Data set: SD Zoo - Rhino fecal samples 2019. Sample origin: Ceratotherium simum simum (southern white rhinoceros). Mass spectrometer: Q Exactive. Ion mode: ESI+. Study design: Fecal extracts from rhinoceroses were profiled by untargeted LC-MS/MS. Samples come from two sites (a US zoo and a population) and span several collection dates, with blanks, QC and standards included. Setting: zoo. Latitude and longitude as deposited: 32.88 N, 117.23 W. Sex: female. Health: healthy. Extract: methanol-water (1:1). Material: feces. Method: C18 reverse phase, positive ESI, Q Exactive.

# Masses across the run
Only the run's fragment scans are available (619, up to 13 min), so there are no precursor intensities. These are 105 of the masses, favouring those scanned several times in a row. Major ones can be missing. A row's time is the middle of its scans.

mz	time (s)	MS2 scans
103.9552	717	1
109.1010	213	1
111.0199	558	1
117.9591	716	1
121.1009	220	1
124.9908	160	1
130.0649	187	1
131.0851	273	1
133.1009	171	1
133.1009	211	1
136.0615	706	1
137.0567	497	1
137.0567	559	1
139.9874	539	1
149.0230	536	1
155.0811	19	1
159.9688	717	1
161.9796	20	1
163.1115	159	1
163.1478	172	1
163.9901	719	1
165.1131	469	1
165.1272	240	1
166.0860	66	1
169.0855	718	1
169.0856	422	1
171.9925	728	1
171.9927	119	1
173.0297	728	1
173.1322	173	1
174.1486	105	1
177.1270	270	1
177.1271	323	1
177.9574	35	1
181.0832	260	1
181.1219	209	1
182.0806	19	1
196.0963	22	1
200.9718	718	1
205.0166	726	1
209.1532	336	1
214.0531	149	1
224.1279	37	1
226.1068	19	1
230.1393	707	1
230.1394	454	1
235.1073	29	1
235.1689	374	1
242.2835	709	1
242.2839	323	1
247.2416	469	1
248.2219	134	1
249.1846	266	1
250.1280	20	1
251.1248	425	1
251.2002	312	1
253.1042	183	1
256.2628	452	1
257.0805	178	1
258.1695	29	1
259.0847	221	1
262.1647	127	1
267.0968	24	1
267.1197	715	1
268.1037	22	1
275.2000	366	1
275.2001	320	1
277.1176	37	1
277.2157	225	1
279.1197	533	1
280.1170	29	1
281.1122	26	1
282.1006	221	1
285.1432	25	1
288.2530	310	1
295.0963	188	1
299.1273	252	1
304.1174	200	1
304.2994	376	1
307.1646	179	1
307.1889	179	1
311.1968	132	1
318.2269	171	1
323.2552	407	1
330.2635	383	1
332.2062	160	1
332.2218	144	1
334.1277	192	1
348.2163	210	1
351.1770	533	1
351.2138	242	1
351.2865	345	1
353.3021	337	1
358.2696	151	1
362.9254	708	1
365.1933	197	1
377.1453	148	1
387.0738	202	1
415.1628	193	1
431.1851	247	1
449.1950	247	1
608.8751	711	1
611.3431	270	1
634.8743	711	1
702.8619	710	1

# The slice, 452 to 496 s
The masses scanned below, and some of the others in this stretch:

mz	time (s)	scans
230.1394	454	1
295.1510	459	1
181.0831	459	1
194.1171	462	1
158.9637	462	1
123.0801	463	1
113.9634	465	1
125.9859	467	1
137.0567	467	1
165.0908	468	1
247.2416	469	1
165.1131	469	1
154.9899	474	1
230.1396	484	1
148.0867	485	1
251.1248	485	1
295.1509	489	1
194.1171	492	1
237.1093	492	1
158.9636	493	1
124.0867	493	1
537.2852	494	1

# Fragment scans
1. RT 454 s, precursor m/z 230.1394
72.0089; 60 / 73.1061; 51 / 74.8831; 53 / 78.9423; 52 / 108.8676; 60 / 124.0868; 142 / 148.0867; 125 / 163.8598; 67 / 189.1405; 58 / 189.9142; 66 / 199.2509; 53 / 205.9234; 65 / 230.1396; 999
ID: The ion is C12H16N5+. This scan alone may not settle the call.

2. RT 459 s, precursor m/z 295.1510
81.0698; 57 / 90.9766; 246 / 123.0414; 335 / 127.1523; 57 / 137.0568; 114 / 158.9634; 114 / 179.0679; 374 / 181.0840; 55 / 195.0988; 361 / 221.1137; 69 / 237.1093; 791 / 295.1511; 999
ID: Ion C14H24NaO5+, likely [M+Na]+ of C14H24O5; structure open. Confidence 0.81.
Candidates for C14H24O5 [M+Na]+, with the chance of each:
CC(CC1COC(C)(C)O1)C1OC(C)(C)OC1C=O: 0.10
CC=CC1OC(C)(C)OC1C(O)C1COC(C)(C)O1: 0.05
something else: 0.85
Peak assignments:
295.1511 = precursor
237.1093 = C11H18NaO4+
221.1137 = C11H18NaO3+
195.0988 = C9H16NaO3+
181.0840 = C8H14NaO3+
179.0679 = C8H12NaO3+
137.0568 = C6H10NaO2+
123.0414 = C5H8NaO2+
81.0698 = C6H9+

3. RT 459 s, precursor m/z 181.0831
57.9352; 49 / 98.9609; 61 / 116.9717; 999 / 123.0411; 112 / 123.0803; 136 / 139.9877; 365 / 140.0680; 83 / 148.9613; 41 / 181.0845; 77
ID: Ion formula probably C8H14NaO3+. May be an in-source fragment. Some main peaks are unassigned, so the spectrum may be mixed.

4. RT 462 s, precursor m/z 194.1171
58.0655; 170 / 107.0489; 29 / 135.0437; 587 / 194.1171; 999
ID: [M]+ of C11H16NO2; best candidate, uncertain: (4-carboxyphenyl)methyl-trimethylazanium, C[N+](C)(C)Cc1ccc(C(=O)O)cc1. Confidence 0.57.
Candidates for C11H16NO2 [M]+, with the chance of each:
(4-carboxyphenyl)methyl-trimethylazanium, C[N+](C)(C)Cc1ccc(C(=O)O)cc1: 0.57
(3-carboxyphenyl)methyl-trimethylazanium, C[N+](C)(C)Cc1cccc(C(=O)O)c1: 0.06
something else: 0.37
Peak assignments:
194.1171 = precursor
135.0437 = C8H7O2+
107.0489 = C7H7O+
58.0655 = C3H8N+

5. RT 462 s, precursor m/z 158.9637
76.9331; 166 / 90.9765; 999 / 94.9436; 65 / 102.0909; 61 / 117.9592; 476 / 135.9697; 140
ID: Likely salt cluster ion. Confidence 0.80.

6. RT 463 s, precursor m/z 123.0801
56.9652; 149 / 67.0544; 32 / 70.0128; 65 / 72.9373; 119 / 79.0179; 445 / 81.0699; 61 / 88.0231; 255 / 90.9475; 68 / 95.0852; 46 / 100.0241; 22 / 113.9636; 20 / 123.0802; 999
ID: Ion C8H11O+, likely [M+H]+ of C8H10O; structure open.

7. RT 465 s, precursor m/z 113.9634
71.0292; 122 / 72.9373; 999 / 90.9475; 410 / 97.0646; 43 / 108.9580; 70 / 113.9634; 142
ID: Likely iron adduct ion: FeC2H4NO+. Confidence 0.97.

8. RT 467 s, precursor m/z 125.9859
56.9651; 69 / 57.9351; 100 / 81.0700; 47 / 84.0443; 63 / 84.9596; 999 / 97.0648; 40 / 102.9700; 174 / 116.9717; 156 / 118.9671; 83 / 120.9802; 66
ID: Likely inorganic or metal-containing ion. Confidence 0.80.

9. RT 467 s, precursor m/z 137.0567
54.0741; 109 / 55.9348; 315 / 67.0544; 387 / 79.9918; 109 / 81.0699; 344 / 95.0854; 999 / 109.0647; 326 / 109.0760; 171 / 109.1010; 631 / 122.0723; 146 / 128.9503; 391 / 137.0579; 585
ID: Small ions: 81.0699 C6H9+, 67.0544 C5H7+.

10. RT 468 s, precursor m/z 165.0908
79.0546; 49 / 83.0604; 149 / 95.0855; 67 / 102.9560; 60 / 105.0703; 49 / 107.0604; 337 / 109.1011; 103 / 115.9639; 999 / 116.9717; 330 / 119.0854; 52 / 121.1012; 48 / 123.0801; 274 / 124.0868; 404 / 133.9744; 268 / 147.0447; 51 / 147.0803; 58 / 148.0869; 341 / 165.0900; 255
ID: Ion C10H13O2+, likely [M+H]+ of C10H12O2; structure open. Some main peaks are unassigned, so the spectrum may be mixed.

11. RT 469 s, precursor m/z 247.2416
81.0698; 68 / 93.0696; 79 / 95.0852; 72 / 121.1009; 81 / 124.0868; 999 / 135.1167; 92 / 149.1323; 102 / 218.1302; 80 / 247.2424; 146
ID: The ion is C18H31+. This scan alone may not settle the call. Some main peaks are unassigned, so the spectrum may be mixed.

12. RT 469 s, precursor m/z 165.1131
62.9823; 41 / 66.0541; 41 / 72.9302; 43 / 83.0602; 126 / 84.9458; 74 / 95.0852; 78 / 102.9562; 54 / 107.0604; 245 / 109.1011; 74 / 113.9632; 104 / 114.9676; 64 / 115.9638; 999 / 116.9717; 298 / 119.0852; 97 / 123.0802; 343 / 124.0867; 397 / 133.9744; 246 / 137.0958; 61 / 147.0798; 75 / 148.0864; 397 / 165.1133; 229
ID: Ion formula probably C8H13N4+.

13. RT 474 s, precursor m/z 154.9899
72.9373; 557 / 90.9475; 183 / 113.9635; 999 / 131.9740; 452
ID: Likely inorganic or metal-containing ion. Confidence 0.80.

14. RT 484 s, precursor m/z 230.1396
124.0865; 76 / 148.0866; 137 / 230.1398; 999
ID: The ion is C12H16N5+. This scan alone may not settle the call. Confidence 0.98.
Peak assignments:
230.1398 = precursor
148.0866 = C8H10N3+
124.0865 = C6H10N3+

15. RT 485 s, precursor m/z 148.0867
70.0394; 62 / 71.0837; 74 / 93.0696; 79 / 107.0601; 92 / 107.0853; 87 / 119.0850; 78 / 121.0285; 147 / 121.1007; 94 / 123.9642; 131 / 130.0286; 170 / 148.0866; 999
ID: Ion formula probably C8H10N3+. This scan alone may not settle the call.

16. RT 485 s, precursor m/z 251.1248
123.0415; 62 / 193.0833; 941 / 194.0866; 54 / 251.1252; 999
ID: Ion C12H20NaO4+, likely [M+Na]+ of C12H20O4; structure open. Confidence 0.72.
Peak assignments:
251.1252 = precursor
193.0833 = C9H14NaO3+
123.0415 = C5H8NaO2+

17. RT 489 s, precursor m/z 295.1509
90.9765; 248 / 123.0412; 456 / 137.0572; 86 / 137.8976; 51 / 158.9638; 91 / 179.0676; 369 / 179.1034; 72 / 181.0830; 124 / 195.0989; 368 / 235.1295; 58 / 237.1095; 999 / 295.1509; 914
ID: Ion C14H24NaO5+, likely [M+Na]+ of C14H24O5; structure open. Confidence 0.82.
Candidates for C14H24O5 [M+Na]+, with the chance of each:
CC(CC1COC(C)(C)O1)C1OC(C)(C)OC1C=O: 0.10
CC=CC1OC(C)(C)OC1C(O)C1COC(C)(C)O1: 0.05
something else: 0.85
Peak assignments:
295.1509 = precursor
237.1095 = C11H18NaO4+
235.1295 = C12H20NaO3+
195.0989 = C9H16NaO3+
181.0830 = C8H14NaO3+
179.1034 = C9H16NaO2+
179.0676 = C8H12NaO3+
137.0572 = C6H10NaO2+
123.0412 = C5H8NaO2+

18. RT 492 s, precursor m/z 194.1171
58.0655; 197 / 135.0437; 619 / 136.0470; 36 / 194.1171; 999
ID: [M]+ of C11H16NO2; best candidate, uncertain: (4-carboxyphenyl)methyl-trimethylazanium, C[N+](C)(C)Cc1ccc(C(=O)O)cc1. Confidence 0.58.
Candidates for C11H16NO2 [M]+, with the chance of each:
(4-carboxyphenyl)methyl-trimethylazanium, C[N+](C)(C)Cc1ccc(C(=O)O)cc1: 0.58
(3-carboxyphenyl)methyl-trimethylazanium, C[N+](C)(C)Cc1cccc(C(=O)O)c1: 0.06
something else: 0.36
Peak assignments:
194.1171 = precursor
135.0437 = C8H7O2+
58.0655 = C3H8N+

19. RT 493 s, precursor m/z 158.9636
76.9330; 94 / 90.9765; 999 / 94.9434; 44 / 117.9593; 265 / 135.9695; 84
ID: Likely salt cluster ion. Confidence 0.80.

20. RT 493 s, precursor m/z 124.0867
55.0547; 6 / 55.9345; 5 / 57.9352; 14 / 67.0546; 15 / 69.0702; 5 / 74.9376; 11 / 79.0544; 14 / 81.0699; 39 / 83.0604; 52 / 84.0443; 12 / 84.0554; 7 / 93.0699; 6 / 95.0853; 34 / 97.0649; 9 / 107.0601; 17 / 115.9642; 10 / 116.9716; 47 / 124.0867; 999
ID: The ion is C6H10N3+.

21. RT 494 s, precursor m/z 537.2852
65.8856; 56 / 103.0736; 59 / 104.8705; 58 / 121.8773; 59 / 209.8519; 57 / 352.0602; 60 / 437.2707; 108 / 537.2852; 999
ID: [M+H]+ of C33H36N4O3; best candidate, uncertain: Mozenavir, Nc1cccc(CN2C(=O)N(Cc3cccc(N)c3)C(Cc3ccccc3)C(O)C(O)C2Cc2ccccc2)c1.

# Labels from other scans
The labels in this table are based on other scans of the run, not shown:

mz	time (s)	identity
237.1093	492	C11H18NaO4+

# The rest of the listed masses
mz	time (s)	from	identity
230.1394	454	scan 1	probably C12H16N5+
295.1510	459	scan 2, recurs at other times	probably C14H24O5 [M+Na]+ (perhaps background, or a peak's tail)
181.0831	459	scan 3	tentatively C8H14NaO3+ (the spectrum may be mixed)
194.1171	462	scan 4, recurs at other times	tentatively (4-carboxyphenyl)methyl-trimethylazanium, C11H16NO2 [M]+, usually a lab contaminant (perhaps background, or a peak's tail)
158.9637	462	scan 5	probably a salt cluster ion
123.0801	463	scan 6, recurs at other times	probably C8H10O [M+H]+ (perhaps background, or a peak's tail)
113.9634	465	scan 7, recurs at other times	probably an iron adduct ion (perhaps background, or a peak's tail)
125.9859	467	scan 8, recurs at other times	probably an inorganic or metal-containing ion (perhaps background, or a peak's tail)
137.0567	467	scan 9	unlabelled
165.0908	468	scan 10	probably C10H12O2 [M+H]+ (the spectrum may be mixed)
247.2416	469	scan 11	probably C18H31+ (the spectrum may be mixed)
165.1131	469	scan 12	tentatively C8H13N4+
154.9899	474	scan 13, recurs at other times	probably an inorganic or metal-containing ion (perhaps background, or a peak's tail)
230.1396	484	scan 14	probably C12H16N5+
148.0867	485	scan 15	tentatively C8H10N3+
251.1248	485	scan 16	probably C12H20O4 [M+Na]+
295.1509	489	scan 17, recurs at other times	probably C14H24O5 [M+Na]+ (perhaps background, or a peak's tail)
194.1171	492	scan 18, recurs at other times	tentatively (4-carboxyphenyl)methyl-trimethylazanium, C11H16NO2 [M]+, usually a lab contaminant (perhaps background, or a peak's tail)
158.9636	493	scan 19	probably a salt cluster ion
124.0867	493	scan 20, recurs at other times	probably C6H10N3+ (perhaps background, or a peak's tail)
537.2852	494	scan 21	tentatively Mozenavir, C33H36N4O3 [M+H]+